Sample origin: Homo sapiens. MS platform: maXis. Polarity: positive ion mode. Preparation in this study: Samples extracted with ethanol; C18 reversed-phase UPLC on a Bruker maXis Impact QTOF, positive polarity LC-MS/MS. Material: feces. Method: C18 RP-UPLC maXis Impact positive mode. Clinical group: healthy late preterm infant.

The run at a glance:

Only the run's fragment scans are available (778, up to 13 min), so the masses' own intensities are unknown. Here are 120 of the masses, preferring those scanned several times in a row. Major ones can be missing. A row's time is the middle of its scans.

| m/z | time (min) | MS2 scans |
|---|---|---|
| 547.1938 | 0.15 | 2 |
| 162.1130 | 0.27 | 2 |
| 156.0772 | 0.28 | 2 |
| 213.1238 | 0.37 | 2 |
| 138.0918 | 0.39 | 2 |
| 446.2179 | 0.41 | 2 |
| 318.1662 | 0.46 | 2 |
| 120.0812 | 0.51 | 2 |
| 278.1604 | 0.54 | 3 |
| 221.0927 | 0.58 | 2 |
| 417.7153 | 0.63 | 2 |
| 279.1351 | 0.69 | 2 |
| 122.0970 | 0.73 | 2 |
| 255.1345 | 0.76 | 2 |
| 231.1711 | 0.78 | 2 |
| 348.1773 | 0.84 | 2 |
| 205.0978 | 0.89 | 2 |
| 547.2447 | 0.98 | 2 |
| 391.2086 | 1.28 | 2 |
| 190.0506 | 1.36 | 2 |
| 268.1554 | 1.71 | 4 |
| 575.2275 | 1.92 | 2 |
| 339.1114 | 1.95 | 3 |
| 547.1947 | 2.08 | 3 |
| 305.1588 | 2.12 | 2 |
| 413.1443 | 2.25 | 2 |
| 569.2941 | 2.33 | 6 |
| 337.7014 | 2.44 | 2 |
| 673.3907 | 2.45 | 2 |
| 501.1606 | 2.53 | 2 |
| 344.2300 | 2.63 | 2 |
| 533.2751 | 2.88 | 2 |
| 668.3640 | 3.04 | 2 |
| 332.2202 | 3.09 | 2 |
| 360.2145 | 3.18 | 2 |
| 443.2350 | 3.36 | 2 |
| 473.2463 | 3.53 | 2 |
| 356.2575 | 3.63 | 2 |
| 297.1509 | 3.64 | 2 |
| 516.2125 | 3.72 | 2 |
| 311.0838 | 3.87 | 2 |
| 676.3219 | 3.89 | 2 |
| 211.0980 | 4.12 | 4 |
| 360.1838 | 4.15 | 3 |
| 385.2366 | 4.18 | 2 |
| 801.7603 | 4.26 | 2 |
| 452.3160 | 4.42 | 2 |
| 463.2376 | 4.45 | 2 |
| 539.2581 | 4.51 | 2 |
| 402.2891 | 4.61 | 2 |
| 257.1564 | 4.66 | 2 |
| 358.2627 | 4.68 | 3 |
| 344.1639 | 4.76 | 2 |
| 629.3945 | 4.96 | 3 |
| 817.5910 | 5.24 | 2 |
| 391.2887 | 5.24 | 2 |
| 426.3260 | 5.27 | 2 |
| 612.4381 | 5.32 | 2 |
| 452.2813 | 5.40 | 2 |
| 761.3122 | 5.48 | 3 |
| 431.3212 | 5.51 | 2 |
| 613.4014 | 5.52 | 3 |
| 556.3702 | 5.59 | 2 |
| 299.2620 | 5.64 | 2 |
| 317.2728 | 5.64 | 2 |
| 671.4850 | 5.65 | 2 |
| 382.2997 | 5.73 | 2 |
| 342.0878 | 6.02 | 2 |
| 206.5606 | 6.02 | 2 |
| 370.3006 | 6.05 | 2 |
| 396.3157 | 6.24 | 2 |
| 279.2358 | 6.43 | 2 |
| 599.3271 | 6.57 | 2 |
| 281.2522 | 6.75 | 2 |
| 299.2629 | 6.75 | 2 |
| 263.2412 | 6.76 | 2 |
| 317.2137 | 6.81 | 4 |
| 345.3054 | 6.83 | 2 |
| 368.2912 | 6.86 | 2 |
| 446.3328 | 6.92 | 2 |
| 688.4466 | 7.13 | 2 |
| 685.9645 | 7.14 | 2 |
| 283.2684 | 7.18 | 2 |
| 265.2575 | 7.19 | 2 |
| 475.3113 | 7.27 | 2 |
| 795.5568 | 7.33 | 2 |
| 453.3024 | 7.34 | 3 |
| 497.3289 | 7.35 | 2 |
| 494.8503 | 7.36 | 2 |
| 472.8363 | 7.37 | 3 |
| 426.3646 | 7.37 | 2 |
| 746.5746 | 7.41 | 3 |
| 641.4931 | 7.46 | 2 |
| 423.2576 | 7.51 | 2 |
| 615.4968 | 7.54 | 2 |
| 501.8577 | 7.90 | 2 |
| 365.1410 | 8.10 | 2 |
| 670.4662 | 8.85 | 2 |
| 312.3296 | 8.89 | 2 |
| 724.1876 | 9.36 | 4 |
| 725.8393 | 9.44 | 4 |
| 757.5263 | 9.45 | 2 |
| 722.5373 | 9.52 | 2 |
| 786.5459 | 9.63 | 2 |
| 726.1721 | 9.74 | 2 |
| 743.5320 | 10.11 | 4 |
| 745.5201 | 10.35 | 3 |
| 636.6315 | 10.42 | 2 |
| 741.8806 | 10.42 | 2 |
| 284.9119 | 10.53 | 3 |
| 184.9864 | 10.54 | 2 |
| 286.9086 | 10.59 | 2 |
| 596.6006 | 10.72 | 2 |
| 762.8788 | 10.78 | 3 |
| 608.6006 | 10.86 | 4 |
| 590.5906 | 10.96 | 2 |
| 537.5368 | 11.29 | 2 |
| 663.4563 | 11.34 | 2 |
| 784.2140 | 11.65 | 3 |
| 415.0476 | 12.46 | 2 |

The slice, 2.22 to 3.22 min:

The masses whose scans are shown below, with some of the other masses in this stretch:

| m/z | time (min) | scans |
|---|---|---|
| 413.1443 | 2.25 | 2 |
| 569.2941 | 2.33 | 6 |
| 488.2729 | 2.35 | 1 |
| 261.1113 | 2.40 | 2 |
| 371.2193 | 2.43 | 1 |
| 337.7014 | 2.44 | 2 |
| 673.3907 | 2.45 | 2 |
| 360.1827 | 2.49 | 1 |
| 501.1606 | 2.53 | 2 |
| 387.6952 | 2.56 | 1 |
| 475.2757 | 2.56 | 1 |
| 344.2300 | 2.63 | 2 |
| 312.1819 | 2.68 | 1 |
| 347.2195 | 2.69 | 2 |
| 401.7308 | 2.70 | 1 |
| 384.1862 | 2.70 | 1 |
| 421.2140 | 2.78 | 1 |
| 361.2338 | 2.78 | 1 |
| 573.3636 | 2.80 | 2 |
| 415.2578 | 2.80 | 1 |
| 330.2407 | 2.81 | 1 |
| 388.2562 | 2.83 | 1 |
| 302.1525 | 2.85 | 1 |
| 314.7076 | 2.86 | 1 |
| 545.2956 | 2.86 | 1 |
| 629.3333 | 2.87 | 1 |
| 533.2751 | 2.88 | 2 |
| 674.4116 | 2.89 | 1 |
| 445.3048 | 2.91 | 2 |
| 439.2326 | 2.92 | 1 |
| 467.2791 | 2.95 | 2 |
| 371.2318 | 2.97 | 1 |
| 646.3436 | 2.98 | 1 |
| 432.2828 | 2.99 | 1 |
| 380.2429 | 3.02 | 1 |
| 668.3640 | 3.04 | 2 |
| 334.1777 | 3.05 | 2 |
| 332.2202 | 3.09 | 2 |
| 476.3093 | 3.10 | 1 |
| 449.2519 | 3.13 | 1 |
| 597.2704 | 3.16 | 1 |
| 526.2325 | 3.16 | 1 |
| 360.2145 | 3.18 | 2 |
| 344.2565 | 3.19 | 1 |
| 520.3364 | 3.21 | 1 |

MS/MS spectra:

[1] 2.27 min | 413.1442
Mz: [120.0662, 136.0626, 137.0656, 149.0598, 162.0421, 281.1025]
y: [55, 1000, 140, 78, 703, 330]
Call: Level 2: N6-Threonylcarbamoyladenosine | C15H20N6O8 | [M+H]+ | CC(O)C(NC(=O)Nc1ncnc2c1ncn2C1OC(CO)C(O)C1O)C(=O)O.
Annotated peaks:
120.0662 = C4H10NO3+ (*NC(C(=O)O)C(C)O)
136.0626 = C5H6N5+ protonated adenine
162.0421 = C6H4N5O+

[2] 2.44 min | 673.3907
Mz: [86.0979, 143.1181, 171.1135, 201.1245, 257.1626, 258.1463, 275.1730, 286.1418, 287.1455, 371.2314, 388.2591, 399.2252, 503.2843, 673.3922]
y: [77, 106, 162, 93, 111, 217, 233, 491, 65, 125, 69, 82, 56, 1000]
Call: [M+H]+ of C29H52N8O10; a weak lead is CCC(C)C(NC(=O)C(CC(=O)O)NC(=O)C(CC(C)C)NC(=O)CN)C(=O)NC(CCC(N)=O)C(=O)NC(CCCCN)C(=O)O or something close to it. Confidence 0.52.
Annotated peaks:
86.0979 = C5H12N+
143.1181 = C7H15N2O+
171.1135 = C8H15N2O2+
201.1245 = C9H17N2O3+
257.1626 = C11H21N4O3+
673.3922 = C29H53N8O10+ precursor
Possible structures for C29H52N8O10 [M+H]+ (probability):
0.35 CCC(C)C(NC(=O)C(CC(=O)O)NC(=O)C(CC(C)C)NC(=O)CN)C(=O)NC(CCC(N)=O)C(=O)NC(CCCCN)C(=O)O
0.65 none of these

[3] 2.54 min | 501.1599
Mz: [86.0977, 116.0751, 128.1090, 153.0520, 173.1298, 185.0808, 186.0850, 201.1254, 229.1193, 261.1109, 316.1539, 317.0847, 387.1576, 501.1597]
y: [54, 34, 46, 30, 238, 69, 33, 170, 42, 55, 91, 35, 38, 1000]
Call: Low-mass fragments fit 128.1090 C7H14NO+, 86.0977 C5H12N+. Often a marker: 86.0977 (leucine or isoleucine immonium); isomers are possible.

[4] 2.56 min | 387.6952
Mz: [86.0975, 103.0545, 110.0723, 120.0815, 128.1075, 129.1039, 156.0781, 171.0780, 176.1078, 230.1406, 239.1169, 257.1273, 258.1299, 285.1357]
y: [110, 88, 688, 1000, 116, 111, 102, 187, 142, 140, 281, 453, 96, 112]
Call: Low-mass fragments fit 129.1039 C6H13N2O+, 120.0815 C8H10N+, 103.0545 C8H7+, 86.0975 C5H12N+. Often a marker: 120.0815 (phenylalanine immonium); isomers are possible.

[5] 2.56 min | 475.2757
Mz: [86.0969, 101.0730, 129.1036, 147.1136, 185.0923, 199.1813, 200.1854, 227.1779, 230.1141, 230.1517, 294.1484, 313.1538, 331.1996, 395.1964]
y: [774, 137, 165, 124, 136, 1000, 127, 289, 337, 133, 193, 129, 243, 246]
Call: Low-mass fragments fit 86.0969 C5H12N+. Often a marker: 86.0969 (leucine or isoleucine immonium); isomers are possible.

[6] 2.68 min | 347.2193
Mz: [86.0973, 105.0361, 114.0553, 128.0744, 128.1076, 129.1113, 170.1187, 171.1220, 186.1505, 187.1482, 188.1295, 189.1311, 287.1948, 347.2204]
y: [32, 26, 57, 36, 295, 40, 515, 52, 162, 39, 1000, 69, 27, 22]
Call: Ion C16H31N2O6+, likely [M+H]+ of C16H30N2O6; structure open. Confidence 0.92.
Annotated peaks:
114.0553 = C5H8NO2+
128.1076 = C7H14NO+
170.1187 = C9H16NO2+ (C7H15NO4 lost)
186.1505 = C10H20NO2+ (C6H11NO4 lost)
188.1295 = C9H18NO3+ (C7H13NO3 lost)
347.2204 = C16H31N2O6+ precursor

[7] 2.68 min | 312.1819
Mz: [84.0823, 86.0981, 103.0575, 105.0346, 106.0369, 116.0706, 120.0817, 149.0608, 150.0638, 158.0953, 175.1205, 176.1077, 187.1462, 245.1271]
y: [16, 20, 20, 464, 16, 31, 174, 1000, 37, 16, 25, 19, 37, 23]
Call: Formula candidates: C16H26NO5+, score 0.67. If C16H26NO5+: assigned ions: 149.0608 C9H9O2+, 120.0817 C8H10N+, 105.0346 C7H5O+.

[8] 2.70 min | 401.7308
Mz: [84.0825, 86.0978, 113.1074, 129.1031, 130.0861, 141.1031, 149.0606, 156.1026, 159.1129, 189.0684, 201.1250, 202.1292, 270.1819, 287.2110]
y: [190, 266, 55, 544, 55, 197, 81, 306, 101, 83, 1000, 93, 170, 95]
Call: Low-mass fragments fit 113.1074 C6H13N2+, 86.0978 C5H12N+, 84.0825 C5H10N+. Often a marker: 86.0978 (leucine or isoleucine immonium), 84.0825 (lysine or pipecolate immonium); isomers are possible.

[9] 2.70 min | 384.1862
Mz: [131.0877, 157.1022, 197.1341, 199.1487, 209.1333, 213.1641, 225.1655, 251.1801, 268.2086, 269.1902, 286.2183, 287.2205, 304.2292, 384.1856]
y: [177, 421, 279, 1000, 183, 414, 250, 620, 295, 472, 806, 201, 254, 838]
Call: Ion C19H30NO5S+, likely [M+H]+ of C19H29NO5S; structure open. Confidence 0.86.
Annotated peaks:
131.0877 = C10H11+
157.1022 = C12H13+
197.1341 = C15H17+
199.1487 = C15H19+ (C4H11NO5S lost)
209.1333 = C16H17+
213.1641 = C16H21+ (C3H9NO5S lost)
225.1655 = C17H21+
286.2183 = C19H28NO+ (H2O4S lost)
304.2292 = C19H30NO2+ (SO3 lost)
384.1856 = C19H30NO5S+ precursor

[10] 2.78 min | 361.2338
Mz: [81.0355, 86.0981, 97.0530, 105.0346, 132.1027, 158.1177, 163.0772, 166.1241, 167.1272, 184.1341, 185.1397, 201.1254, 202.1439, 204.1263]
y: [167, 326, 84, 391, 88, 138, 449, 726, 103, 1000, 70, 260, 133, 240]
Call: Ion C17H33N2O6+, likely [M+H]+ of C17H32N2O6; structure open. Confidence 0.88.
Annotated peaks:
86.0981 = C5H12N+
105.0346 = C7H5O+
132.1027 = C6H14NO2+
158.1177 = C8H16NO2+
163.0772 = C10H11O2+
166.1241 = C10H16NO+ (C7H17NO5 lost)
184.1341 = C10H18NO2+ (C7H15NO4 lost)
201.1254 = C9H17N2O3+ (C8H16O3 lost)
202.1439 = C10H20NO3+ (C7H13NO3 lost)

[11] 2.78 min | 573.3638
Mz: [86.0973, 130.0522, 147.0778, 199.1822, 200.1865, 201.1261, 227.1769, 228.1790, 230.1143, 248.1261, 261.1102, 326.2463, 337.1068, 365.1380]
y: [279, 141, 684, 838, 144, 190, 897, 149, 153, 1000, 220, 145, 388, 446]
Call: [M+H]+ of C26H48N6O8; a weak lead is CCC(C)C(NC(=O)C(N)CC(C)C)C(=O)NC(C(=O)NC(C(=O)NC(CCC(N)=O)C(=O)O)C(C)O)C(C)C or something close to it. Confidence 0.52.
Annotated peaks:
86.0973 = C5H12N+
147.0778 = C5H11N2O3+
199.1822 = C11H23N2O+
201.1261 = C9H17N2O3+
227.1769 = C12H23N2O2+
230.1143 = C9H16N3O4+
248.1261 = C9H18N3O5+
326.2463 = C17H32N3O3+
Possible structures for C26H48N6O8 [M+H]+ (probability):
0.25 CCC(C)C(NC(=O)C(N)CC(C)C)C(=O)NC(C(=O)NC(C(=O)NC(CCC(N)=O)C(=O)O)C(C)O)C(C)C
0.75 none of these

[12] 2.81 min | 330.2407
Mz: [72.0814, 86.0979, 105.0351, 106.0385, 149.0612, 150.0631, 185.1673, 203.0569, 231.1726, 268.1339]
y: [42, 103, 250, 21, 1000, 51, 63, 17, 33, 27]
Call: Low-mass fragments fit 86.0979 C5H12N+. Formula candidates: C16H32N3O4+, score 0.49.

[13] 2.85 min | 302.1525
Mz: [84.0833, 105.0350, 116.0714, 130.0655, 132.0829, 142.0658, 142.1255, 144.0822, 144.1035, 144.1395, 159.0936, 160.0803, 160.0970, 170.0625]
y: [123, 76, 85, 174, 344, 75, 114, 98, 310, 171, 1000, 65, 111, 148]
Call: Likely trp-pro, NC(Cc1c[nH]c2ccccc12)C(=O)N1CCCC1C(=O)O or a close isomer (C16H19N3O3, [M+H]+). Confidence 0.80.
Annotated peaks:
105.0350 = C7H5O+ (C9H15N3O2 lost)
116.0714 = C5H10NO2+ (C11H10N2O lost)
130.0655 = C9H8N+ (C7H12N2O3 lost)
132.0829 = C9H10N+ (C7H10N2O3 lost)
142.0658 = C10H8N+ (C6H12N2O3 lost)
144.0822 = C10H10N+ (C6H10N2O3 lost)
144.1035 = C7H14NO2+ (C9H6N2O lost)
159.0936 = C10H11N2+ (C6H9NO3 lost)

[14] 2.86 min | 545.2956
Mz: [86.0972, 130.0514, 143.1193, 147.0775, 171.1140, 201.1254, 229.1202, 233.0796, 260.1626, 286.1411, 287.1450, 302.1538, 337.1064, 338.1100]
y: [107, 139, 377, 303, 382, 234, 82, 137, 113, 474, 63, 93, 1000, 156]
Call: Ion C23H41N6O9+, likely [M+H]+ of C23H40N6O9; structure open. A better scan would help confirm this. Confidence 0.91.
Annotated peaks:
86.0972 = C5H12N+
130.0514 = C5H8NO3+
143.1193 = C7H15N2O+
147.0775 = C5H11N2O3+
171.1140 = C8H15N2O2+
201.1254 = C9H17N2O3+
260.1626 = C11H22N3O4+
286.1411 = C12H20N3O5+

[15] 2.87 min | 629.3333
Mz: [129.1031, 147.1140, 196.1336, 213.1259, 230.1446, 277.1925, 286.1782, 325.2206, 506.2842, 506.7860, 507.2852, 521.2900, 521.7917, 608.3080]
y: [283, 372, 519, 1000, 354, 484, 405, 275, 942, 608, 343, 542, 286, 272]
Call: No annotation.

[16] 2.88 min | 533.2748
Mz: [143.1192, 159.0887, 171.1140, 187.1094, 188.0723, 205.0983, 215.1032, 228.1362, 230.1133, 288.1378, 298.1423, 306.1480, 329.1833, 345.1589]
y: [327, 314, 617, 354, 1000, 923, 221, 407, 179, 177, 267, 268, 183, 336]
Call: Likely CC(NC(=O)C(N)C(C)C)C(=O)NCC(=O)NC(C(=O)NC(Cc1c[nH]c2ccccc12)C(=O)O)C(C)O or a close isomer (C25H36N6O7, [M+H]+). Confidence 0.71.
Annotated peaks:
143.1192 = C7H15N2O+
159.0887 = C5H11N4O2+
171.1140 = C8H15N2O2+
187.1094 = C8H15N2O3+
188.0723 = C11H10NO2+
205.0983 = C11H13N2O2+
215.1032 = C9H15N2O4+
228.1362 = C10H18N3O3+
298.1423 = C13H20N3O5+
306.1480 = C15H20N3O4+
329.1833 = C14H25N4O5+
345.1589 = C17H21N4O4+ (C8H16N2O3 lost)

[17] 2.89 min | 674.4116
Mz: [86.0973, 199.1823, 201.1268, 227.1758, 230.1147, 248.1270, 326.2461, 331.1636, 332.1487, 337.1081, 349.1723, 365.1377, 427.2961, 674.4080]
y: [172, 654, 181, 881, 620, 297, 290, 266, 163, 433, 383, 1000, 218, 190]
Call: [M+H]+ of C30H55N7O10; a weak lead is CCC(C)C(NC(=O)C(N)CC(C)C)C(=O)NC(C(=O)NC(C(=O)NC(CCC(N)=O)C(=O)NC(C(=O)O)C(C)O)C(C)O)C(C)C or something close to it. Confidence 0.52.
Annotated peaks:
86.0973 = C5H12N+
199.1823 = C11H23N2O+
227.1758 = C12H23N2O2+
326.2461 = C17H32N3O3+
674.4080 = C30H56N7O10+ precursor
Possible structures for C30H55N7O10 [M+H]+ (probability):
0.26 CCC(C)C(NC(=O)C(N)CC(C)C)C(=O)NC(C(=O)NC(C(=O)NC(CCC(N)=O)C(=O)NC(C(=O)O)C(C)O)C(C)O)C(C)C
0.24 CCC(C)C(N)C(=O)NC(C(=O)NC(C(=O)NC(C(=O)NC(CCC(N)=O)C(=O)NC(C(=O)O)C(C)O)C(C)O)C(C)C)C(C)CC
0.03 CC(C)CC(N)C(=O)NC(CC(C)C)C(=O)NC(C(=O)NC(C(=O)NC(CCC(N)=O)C(=O)NC(C(=O)O)C(C)O)C(C)O)C(C)C (in silico)
0.47 none of these

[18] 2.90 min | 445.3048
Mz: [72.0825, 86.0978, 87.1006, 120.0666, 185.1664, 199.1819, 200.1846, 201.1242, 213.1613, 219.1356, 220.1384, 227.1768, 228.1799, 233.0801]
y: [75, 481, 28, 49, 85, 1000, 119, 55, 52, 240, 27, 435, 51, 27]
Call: Ion C21H41N4O6+, likely [M+H]+ of C21H40N4O6; structure open. Confidence 0.99.
Annotated peaks:
72.0825 = C4H10N+
86.0978 = C5H12N+
120.0666 = C4H10NO3+
185.1664 = C10H21N2O+
199.1819 = C11H23N2O+
201.1242 = C9H17N2O3+
213.1613 = C11H21N2O2+
219.1356 = C9H19N2O4+
227.1768 = C12H23N2O2+

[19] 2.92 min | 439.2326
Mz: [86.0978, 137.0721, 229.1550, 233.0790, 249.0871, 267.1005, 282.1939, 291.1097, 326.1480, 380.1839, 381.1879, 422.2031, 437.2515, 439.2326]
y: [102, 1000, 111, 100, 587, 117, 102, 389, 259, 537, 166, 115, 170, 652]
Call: Low-mass fragments fit 86.0978 C5H12N+.

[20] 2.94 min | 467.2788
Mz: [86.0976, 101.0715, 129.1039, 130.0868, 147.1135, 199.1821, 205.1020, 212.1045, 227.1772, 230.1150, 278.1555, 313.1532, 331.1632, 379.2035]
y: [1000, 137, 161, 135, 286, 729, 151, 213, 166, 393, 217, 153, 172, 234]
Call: Low-mass fragments fit 129.1039 C6H13N2O+, 101.0715 C4H9N2O+, 86.0976 C5H12N+. Often a marker: 86.0976 (leucine or isoleucine immonium); isomers are possible.

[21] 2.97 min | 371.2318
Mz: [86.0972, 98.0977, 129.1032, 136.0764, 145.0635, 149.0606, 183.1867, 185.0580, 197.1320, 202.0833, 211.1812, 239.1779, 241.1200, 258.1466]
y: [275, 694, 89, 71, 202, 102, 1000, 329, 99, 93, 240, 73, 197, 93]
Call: Low-mass fragments fit 98.0977 C6H12N+, 86.0972 C5H12N+. Often a marker: 86.0972 (leucine or isoleucine immonium); isomers are possible.

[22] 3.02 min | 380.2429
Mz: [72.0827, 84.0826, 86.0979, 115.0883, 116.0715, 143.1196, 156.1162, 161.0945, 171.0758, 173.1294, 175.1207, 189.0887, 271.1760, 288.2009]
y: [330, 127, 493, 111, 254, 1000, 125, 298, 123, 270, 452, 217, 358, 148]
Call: Low-mass fragments fit 143.1196 C7H15N2O+, 116.0715 C5H10NO2+, 115.0883 C5H11N2O+, 86.0979 C5H12N+, 84.0826 C5H10N+. Often a marker: 86.0979 (leucine or isoleucine immonium); isomers are possible.

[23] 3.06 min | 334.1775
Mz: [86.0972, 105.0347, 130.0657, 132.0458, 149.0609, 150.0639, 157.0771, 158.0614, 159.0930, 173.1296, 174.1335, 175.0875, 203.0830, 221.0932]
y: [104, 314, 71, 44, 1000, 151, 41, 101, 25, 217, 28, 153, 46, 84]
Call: Low-mass fragments fit 130.0657 C9H8N+, 86.0972 C5H12N+. Formula candidates: C17H24N3O4+, score 0.41.

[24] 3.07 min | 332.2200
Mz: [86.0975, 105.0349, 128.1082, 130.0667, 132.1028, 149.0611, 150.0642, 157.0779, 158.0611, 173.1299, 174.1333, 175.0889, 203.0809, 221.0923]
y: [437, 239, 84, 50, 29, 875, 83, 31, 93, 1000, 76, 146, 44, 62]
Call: Ion C15H30N3O5+, likely [M+H]+ of C15H29N3O5; structure open. Confidence 0.96. Class: Carboxylic acids and derivatives.
Annotated peaks:
86.0975 = C5H12N+
105.0349 = C7H5O+
128.1082 = C7H14NO+
130.0667 = C9H8N+
149.0611 = C9H9O2+
158.0611 = C10H8NO+
173.1299 = C8H17N2O2+ (C7H13NO3 lost)
175.0889 = C10H11N2O+
Possible structures for C15H29N3O5 [M+H]+ (probability):
0.15 Ser-Leu-Leu, CC(C)CC(NC(=O)C(CC(C)C)NC(=O)C(N)CO)C(=O)O
0.05 Ser-Ile-Leu, CCC(C)C(NC(=O)C(N)CO)C(=O)NC(CC(C)C)C(=O)O
0.04 Ser-Leu-Ile, CCC(C)C(NC(=O)C(CC(C)C)NC(=O)C(N)CO)C(=O)O
0.04 Ser-Ile-Ile, CCC(C)C(NC(=O)C(NC(=O)C(N)CO)C(C)CC)C(=O)O
0.72 none of these

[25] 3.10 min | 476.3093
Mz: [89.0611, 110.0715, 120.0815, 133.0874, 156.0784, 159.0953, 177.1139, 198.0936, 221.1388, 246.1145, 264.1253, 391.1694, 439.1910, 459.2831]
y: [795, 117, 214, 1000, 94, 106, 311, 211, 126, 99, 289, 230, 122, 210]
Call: Best ion formula, uncertain: C20H46NO11+. Confidence 0.89.
Annotated peaks:
89.0611 = C4H9O2+
133.0874 = C6H13O3+
177.1139 = C8H17O4+
198.0936 = C13H12NO+
221.1388 = C10H21O5+
246.1145 = C14H16NO3+
459.2831 = C20H43O11+ (NH3 lost)

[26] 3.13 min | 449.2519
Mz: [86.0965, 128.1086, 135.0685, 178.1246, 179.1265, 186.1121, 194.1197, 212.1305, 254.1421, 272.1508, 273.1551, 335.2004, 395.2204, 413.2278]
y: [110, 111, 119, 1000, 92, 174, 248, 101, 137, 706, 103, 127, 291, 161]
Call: Ion C20H37N2O9+, likely [M+H]+ of C20H36N2O9; structure open. Confidence 0.88.
Annotated peaks:
86.0965 = C5H12N+
128.1086 = C7H14NO+
178.1246 = C11H16NO+
186.1121 = C9H16NO3+
194.1197 = C11H16NO2+
212.1305 = C11H18NO3+
254.1421 = C13H20NO4+ (C7H17NO5 lost)
272.1508 = C13H22NO5+ (C7H15NO4 lost)
335.2004 = C18H27N2O4+
395.2204 = C20H31N2O6+ (3 H2O lost)
413.2278 = C20H33N2O7+ (2 H2O lost)

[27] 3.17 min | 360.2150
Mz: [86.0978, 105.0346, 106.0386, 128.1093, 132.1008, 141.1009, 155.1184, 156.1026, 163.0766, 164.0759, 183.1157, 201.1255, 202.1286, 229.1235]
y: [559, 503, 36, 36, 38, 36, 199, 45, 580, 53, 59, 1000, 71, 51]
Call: Ion C16H30N3O6+, likely [M+H]+ of C16H29N3O6; structure open. A better scan would help confirm this. Confidence 0.90.
Annotated peaks:
86.0978 = C5H12N+
105.0346 = C7H5O+
155.1184 = C8H15N2O+
156.1026 = C8H14NO2+
163.0766 = C10H11O2+
201.1255 = C9H17N2O3+ (C7H13NO3 lost)
229.1235 = C15H17O2+
Possible structures for C16H29N3O6 [M+H]+ (probability):
0.10 Asp-Ile-Ile, CCC(C)C(NC(=O)C(NC(=O)C(N)CC(=O)O)C(C)CC)C(=O)O
0.07 Asp-Leu-Ile, CCC(C)C(NC(=O)C(CC(C)C)NC(=O)C(N)CC(=O)O)C(=O)O
0.07 Asp-Leu-Leu, CC(C)CC(NC(=O)C(CC(C)C)NC(=O)C(N)CC(=O)O)C(=O)O
0.07 Asp-Ile-Leu, CCC(C)C(NC(=O)C(N)CC(=O)O)C(=O)NC(CC(C)C)C(=O)O
0.69 none of these

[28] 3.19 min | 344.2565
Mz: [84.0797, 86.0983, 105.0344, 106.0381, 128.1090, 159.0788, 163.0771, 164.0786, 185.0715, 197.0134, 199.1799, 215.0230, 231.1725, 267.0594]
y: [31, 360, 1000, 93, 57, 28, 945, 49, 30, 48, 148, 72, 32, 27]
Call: Ion C17H34N3O4+, likely [M+H]+ of C17H33N3O4; structure open. A better scan would help confirm this. Confidence 0.92.
Annotated peaks:
86.0983 = C5H12N+
105.0344 = C7H5O+
128.1090 = C7H14NO+
163.0771 = C10H11O2+
Possible structures for C17H33N3O4 [M+H]+ (probability):
0.05 Leu-Leu-Val, CC(C)CC(N)C(=O)NC(CC(C)C)C(=O)NC(C(=O)O)C(C)C
0.03 Ile-Leu-Val, CCC(C)C(N)C(=O)NC(CC(C)C)C(=O)NC(C(=O)O)C(C)C
0.03 Leu-Ile-Val, CCC(C)C(NC(=O)C(N)CC(C)C)C(=O)NC(C(=O)O)C(C)C
0.89 none of these

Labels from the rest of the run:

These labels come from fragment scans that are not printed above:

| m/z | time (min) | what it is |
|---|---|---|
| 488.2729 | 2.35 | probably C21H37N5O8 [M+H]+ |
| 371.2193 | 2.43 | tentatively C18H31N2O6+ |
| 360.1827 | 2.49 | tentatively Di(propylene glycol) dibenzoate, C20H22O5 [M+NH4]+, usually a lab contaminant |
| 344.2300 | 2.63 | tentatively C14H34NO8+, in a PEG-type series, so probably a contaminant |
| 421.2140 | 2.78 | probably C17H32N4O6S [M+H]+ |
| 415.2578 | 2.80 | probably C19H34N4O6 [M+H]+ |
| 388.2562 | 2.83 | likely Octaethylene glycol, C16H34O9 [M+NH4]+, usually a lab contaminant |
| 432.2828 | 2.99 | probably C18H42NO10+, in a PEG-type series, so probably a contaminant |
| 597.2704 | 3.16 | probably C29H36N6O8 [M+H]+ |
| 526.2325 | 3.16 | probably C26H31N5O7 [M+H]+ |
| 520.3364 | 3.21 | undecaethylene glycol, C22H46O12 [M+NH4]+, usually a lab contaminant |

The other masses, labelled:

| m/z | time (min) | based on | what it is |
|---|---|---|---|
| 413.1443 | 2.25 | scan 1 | putatively N6-Threonylcarbamoyladenosine, C15H20N6O8 [M+H]+ |
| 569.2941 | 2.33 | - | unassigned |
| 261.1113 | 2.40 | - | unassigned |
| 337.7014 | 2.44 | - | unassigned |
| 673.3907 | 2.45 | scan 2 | tentatively CCC(C)C(NC(=O)C(CC(=O)O)NC(=O)C(CC(C)C)NC(=O)CN)C(=O)NC(CCC(N)=O)C(=O)NC(CCCCN)C(=O)O or an isomer, C29H52N8O10 [M+H]+ |
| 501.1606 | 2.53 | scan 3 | unassigned |
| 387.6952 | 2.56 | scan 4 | unassigned |
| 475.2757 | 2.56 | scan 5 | unassigned |
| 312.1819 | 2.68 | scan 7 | unassigned |
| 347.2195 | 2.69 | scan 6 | probably C16H30N2O6 [M+H]+ |
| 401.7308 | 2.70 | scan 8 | unassigned |
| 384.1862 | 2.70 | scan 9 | probably C19H29NO5S [M+H]+ |
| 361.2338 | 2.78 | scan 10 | probably C17H32N2O6 [M+H]+ |
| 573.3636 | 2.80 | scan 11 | tentatively CCC(C)C(NC(=O)C(N)CC(C)C)C(=O)NC(C(=O)NC(C(=O)NC(CCC(N)=O)C(=O)O)C(C)O)C(C)C or an isomer, C26H48N6O8 [M+H]+ |
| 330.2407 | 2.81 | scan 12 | unassigned |
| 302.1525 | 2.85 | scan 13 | likely trp-pro or an isomer, C16H19N3O3 [M+H]+ |
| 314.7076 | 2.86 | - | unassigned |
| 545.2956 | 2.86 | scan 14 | probably C23H40N6O9 [M+H]+ |
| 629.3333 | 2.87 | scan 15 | unassigned |
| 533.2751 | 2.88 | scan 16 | likely CC(NC(=O)C(N)C(C)C)C(=O)NCC(=O)NC(C(=O)NC(Cc1c[nH]c2ccccc12)C(=O)O)C(C)O or an isomer, C25H36N6O7 [M+H]+ |
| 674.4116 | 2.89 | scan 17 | tentatively CCC(C)C(NC(=O)C(N)CC(C)C)C(=O)NC(C(=O)NC(C(=O)NC(CCC(N)=O)C(=O)NC(C(=O)O)C(C)O)C(C)O)C(C)C or an isomer, C30H55N7O10 [M+H]+ |
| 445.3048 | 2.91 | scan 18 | probably C21H40N4O6 [M+H]+ |
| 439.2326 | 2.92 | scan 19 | unassigned |
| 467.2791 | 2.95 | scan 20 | unassigned |
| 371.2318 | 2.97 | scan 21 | unassigned |
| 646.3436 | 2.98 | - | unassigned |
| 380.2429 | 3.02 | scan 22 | unassigned |
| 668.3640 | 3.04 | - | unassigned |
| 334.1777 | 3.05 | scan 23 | unassigned |
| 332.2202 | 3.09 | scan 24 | probably C15H29N3O5 [M+H]+ |
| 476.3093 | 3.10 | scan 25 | tentatively C20H46NO11+, in a PEG-type series, so probably a contaminant |
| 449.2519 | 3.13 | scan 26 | probably C20H36N2O9 [M+H]+ |
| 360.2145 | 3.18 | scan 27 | probably C16H29N3O6 [M+H]+ |
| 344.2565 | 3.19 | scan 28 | probably C17H33N3O4 [M+H]+ |